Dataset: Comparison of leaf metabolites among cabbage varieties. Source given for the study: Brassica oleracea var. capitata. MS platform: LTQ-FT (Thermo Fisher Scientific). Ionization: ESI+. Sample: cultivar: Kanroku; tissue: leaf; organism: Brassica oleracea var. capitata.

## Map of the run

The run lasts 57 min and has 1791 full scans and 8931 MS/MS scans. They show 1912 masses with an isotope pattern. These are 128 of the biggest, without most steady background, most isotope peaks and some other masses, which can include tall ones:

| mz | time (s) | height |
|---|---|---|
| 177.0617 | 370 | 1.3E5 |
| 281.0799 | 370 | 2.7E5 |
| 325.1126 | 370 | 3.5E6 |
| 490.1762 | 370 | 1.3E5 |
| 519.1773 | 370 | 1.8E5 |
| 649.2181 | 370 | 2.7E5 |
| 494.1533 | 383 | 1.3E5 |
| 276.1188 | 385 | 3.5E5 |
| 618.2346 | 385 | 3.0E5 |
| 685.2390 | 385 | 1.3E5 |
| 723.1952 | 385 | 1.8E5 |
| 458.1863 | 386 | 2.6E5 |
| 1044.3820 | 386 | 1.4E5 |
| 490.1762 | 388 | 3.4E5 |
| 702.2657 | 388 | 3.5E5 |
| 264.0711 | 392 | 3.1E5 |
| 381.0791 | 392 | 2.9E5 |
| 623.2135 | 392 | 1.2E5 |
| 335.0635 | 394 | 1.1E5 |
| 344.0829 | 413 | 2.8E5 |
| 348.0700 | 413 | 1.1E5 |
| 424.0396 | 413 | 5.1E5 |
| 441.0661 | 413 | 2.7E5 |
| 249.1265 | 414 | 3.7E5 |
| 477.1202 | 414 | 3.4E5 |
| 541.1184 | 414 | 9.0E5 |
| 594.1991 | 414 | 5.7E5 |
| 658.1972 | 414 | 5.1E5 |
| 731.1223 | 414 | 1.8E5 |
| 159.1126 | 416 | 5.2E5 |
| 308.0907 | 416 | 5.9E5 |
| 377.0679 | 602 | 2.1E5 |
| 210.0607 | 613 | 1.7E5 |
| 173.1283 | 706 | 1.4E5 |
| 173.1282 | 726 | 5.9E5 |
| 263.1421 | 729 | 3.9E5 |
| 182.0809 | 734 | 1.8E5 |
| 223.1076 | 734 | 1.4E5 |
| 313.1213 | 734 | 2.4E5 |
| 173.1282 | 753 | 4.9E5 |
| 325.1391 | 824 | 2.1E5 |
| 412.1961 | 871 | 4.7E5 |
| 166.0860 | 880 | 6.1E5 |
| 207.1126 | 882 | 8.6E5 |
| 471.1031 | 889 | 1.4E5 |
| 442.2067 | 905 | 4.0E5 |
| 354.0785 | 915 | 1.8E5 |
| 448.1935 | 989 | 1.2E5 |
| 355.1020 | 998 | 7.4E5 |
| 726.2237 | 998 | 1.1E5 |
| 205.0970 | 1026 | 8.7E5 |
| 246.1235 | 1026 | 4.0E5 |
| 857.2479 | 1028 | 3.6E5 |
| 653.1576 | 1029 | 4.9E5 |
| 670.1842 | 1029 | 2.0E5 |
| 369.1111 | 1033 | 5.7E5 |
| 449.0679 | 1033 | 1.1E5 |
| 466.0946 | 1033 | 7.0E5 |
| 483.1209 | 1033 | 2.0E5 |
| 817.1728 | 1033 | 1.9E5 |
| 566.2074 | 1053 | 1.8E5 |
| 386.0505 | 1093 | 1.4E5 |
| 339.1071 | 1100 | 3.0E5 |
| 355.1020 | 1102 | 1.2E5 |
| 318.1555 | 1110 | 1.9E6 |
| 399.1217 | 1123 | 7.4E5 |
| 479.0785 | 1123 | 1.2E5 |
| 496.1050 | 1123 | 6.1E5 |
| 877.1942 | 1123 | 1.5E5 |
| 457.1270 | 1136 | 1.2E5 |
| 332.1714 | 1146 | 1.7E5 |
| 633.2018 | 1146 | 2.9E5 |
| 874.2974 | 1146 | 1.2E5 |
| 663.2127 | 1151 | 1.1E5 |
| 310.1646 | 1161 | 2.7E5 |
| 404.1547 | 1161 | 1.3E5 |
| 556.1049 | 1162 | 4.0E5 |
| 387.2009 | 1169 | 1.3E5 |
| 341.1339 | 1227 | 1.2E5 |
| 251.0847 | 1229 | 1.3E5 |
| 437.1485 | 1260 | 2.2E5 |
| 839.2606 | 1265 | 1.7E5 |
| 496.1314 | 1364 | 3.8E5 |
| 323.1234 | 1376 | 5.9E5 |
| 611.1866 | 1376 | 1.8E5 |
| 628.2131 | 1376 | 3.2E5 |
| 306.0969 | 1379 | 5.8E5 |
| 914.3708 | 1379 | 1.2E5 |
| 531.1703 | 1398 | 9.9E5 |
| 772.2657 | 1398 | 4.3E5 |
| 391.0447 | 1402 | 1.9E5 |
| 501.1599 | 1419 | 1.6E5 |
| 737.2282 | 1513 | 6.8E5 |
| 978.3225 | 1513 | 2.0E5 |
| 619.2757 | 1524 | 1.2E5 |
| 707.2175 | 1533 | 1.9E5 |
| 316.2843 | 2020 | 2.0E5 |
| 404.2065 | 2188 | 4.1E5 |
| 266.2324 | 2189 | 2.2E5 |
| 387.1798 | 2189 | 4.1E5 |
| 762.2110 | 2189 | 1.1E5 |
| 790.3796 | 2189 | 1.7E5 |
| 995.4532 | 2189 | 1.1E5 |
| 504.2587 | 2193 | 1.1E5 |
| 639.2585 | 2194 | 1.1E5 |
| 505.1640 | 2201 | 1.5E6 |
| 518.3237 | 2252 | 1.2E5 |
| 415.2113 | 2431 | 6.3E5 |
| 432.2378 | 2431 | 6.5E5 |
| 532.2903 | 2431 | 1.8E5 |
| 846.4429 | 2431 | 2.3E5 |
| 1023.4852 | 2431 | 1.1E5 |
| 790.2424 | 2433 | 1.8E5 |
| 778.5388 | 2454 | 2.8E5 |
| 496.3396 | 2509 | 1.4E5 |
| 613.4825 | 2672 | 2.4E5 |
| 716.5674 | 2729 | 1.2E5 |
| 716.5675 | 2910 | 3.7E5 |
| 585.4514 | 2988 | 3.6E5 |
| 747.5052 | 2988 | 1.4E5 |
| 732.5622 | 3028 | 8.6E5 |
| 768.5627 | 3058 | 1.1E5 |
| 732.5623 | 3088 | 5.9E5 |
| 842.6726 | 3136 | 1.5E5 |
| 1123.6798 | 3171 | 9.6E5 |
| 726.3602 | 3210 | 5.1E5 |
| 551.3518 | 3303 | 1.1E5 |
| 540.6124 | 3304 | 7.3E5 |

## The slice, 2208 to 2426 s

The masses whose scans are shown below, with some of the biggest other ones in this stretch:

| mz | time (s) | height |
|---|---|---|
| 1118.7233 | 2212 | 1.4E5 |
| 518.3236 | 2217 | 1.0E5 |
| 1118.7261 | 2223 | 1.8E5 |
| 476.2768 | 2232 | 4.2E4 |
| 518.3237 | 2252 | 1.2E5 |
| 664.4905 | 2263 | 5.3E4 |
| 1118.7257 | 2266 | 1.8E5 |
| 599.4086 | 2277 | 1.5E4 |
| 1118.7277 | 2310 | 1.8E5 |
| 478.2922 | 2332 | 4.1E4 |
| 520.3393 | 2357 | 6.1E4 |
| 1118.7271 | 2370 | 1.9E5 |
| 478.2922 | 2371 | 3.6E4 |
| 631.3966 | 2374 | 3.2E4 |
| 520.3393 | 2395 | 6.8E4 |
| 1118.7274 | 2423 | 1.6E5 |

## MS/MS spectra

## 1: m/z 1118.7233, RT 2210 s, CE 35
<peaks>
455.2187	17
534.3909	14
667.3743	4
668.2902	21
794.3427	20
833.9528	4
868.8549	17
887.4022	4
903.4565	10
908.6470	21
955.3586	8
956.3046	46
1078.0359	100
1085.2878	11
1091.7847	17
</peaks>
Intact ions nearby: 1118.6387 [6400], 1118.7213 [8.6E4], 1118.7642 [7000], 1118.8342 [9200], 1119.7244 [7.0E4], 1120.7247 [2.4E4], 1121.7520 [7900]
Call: Ion formula probably C60H96N9O11+. Another ion of the same compound would help confirm this. Much of the strong signal is not assigned to this ion.

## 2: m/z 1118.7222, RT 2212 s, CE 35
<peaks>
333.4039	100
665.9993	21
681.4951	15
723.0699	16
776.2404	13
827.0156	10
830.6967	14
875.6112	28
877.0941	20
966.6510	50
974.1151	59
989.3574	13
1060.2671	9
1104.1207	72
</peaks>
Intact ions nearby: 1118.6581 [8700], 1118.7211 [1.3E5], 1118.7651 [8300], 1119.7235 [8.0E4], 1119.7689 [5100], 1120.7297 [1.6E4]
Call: Ion formula probably C60H96N9O11+. Another ion of the same compound would help confirm this. Much of the strong signal is not assigned to this ion.

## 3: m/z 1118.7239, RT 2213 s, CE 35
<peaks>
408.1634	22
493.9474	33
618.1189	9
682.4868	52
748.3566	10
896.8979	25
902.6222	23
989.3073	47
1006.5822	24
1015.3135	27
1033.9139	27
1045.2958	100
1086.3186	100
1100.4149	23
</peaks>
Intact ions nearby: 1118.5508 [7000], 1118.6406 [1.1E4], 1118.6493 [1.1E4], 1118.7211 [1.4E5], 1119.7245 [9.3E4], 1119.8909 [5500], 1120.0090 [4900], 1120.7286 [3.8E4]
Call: Ion formula probably C60H96N9O11+. Another ion of the same compound would help confirm this. Much of the strong signal is not assigned to this ion.

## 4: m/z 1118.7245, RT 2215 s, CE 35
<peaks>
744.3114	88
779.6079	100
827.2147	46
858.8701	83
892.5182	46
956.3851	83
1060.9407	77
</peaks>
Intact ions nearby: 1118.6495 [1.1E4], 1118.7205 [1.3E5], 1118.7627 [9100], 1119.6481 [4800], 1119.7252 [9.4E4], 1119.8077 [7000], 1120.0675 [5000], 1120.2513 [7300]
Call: Ion formula probably C60H96N9O11+. Another ion of the same compound would help confirm this. Much of the strong signal is not assigned to this ion.

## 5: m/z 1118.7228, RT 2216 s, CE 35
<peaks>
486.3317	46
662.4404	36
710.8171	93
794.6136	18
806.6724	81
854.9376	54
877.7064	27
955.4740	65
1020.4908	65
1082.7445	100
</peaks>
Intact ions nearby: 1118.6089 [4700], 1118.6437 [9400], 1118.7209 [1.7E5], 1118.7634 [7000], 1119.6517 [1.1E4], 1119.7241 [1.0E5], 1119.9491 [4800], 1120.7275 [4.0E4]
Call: Ion formula probably C60H96N9O11+. Another ion of the same compound would help confirm this. Much of the strong signal is not assigned to this ion.

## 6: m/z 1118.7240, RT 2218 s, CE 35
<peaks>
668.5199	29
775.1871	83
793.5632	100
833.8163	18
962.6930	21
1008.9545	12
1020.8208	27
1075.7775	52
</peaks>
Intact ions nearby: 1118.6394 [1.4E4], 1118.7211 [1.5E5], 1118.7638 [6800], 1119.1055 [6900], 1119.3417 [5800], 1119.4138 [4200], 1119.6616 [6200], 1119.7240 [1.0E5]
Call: Ion formula probably C60H96N9O11+. Another ion of the same compound would help confirm this. Much of the strong signal is not assigned to this ion.

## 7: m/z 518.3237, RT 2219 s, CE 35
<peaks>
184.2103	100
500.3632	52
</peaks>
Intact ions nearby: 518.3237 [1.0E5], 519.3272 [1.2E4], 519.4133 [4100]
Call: Ion formula probably C26H49NO7P+. This scan alone may not settle the call. Much of the strong signal is not assigned to this ion.

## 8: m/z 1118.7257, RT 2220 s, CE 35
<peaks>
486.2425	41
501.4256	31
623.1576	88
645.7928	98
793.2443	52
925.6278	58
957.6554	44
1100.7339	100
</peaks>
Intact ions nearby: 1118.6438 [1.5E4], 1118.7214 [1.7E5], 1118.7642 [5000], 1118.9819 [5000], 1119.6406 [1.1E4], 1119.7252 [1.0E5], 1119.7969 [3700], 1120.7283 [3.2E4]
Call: Ion formula probably C60H96N9O11+. Another ion of the same compound would help confirm this.

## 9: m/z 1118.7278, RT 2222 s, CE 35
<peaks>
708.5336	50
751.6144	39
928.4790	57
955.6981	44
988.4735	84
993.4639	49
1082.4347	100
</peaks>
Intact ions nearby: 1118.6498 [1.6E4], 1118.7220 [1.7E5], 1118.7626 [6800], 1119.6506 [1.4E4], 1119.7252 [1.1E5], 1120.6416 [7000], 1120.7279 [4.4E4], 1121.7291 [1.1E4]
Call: Ion formula probably C60H96N9O11+. Another ion of the same compound would help confirm this. Much of the strong signal is not assigned to this ion.

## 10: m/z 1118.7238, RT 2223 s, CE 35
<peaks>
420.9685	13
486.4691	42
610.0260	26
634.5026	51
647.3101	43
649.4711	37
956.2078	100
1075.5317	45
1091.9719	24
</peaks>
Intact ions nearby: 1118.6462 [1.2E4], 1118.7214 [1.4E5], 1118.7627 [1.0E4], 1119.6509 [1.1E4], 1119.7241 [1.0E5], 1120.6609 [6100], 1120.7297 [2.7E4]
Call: Ion formula probably C60H96N9O11+. Another ion of the same compound would help confirm this. Much of the strong signal is not assigned to this ion.

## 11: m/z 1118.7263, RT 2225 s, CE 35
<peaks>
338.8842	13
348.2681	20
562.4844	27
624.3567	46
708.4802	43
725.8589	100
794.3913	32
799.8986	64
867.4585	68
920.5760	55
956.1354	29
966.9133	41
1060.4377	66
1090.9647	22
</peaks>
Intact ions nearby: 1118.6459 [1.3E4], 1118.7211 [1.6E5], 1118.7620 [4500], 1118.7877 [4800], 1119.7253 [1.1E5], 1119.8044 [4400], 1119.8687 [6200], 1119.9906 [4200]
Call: Ion formula probably C60H96N9O11+. Another ion of the same compound would help confirm this. Much of the strong signal is not assigned to this ion.

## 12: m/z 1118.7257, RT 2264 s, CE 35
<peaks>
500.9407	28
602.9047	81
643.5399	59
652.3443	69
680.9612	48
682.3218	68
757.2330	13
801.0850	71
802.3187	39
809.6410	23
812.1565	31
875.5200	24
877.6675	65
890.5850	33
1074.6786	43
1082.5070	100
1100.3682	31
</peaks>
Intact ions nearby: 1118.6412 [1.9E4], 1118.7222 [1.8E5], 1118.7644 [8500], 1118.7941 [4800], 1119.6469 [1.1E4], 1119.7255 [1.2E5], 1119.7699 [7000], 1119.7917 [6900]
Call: Ion formula probably C60H96N9O11+. Another ion of the same compound would help confirm this. Much of the strong signal is not assigned to this ion.

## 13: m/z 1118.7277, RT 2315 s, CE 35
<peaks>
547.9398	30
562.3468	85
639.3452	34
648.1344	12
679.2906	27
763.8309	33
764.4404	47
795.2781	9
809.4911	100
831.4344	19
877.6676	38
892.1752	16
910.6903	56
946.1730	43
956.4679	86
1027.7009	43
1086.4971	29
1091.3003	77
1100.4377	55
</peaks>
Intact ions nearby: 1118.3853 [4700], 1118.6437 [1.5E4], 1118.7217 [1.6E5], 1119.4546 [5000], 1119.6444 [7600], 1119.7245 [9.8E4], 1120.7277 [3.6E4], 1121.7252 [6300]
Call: Ion formula probably C60H96N9O11+. Another ion of the same compound would help confirm this. Much of the strong signal is not assigned to this ion.

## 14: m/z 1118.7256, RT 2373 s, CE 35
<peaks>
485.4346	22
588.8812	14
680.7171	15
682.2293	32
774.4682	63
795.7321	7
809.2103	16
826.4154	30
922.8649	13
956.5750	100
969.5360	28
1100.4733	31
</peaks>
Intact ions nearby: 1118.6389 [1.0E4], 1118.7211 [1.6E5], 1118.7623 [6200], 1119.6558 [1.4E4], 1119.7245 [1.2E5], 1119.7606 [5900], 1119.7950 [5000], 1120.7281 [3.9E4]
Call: [M+NH4]+ of C60H92N8O11; a weak lead is Aureobasidin A, CCC(C)C1NC(=O)C2CCCN2C(=O)C(Cc2ccccc2)N(C)C(=O)C(Cc2ccccc2)NC(=O)C(C(C)C)N(C)C(=O)C(C(C)CC)OC(=O)C(C(C)(C)O)N(C)C(=O)C(CC(C)C)NC(=O)C(C(C)C)N(C)C1=O or something close to it. Another ion of the same compound would help confirm this.
Assigned peaks: 826.4154 C39H56N9O11+

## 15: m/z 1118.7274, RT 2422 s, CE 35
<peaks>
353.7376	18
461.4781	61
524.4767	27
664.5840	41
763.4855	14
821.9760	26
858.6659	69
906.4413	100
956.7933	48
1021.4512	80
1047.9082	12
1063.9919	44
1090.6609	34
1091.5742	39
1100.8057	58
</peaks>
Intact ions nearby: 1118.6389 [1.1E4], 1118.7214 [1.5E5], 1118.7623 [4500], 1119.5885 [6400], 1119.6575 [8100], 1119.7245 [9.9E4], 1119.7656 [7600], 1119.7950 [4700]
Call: Ion formula probably C60H96N9O11+. Another ion of the same compound would help confirm this. Much of the strong signal is not assigned to this ion.

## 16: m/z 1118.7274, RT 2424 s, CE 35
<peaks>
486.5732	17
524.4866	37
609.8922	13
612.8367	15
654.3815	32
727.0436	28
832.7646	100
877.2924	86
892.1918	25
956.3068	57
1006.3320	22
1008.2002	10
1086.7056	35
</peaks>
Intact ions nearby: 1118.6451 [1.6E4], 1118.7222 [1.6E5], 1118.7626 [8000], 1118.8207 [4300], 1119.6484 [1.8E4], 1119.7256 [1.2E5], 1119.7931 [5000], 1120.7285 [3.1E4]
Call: Ion formula probably C60H96N9O11+. Another ion of the same compound would help confirm this. Much of the strong signal is not assigned to this ion.

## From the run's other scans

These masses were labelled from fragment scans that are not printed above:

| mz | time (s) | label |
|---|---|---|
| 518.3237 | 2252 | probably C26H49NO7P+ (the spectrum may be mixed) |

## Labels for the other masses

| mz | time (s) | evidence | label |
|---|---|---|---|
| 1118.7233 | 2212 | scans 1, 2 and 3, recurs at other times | tentatively C60H96N9O11+ (the spectrum may be mixed) (perhaps background, or a peak's tail) |
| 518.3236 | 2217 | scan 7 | tentatively C26H49NO7P+ (the spectrum may be mixed) |
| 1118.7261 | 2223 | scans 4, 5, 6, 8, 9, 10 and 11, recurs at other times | tentatively C60H96N9O11+ (the spectrum may be mixed) (perhaps background, or a peak's tail) |
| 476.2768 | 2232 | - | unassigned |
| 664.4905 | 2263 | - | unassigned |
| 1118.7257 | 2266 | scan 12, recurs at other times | tentatively C60H96N9O11+ (the spectrum may be mixed) (perhaps background, or a peak's tail) |
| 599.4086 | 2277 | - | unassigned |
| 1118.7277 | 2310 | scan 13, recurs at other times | tentatively C60H96N9O11+ (the spectrum may be mixed) (perhaps background, or a peak's tail) |
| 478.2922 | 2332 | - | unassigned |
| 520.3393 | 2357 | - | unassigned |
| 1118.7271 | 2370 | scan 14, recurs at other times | tentatively Aureobasidin A or an isomer, C60H92N8O11 [M+NH4]+ (perhaps background, or a peak's tail) |
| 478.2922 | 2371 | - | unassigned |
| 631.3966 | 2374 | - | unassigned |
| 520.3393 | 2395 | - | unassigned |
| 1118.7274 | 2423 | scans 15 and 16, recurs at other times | tentatively C60H96N9O11+ (the spectrum may be mixed) (perhaps background, or a peak's tail) |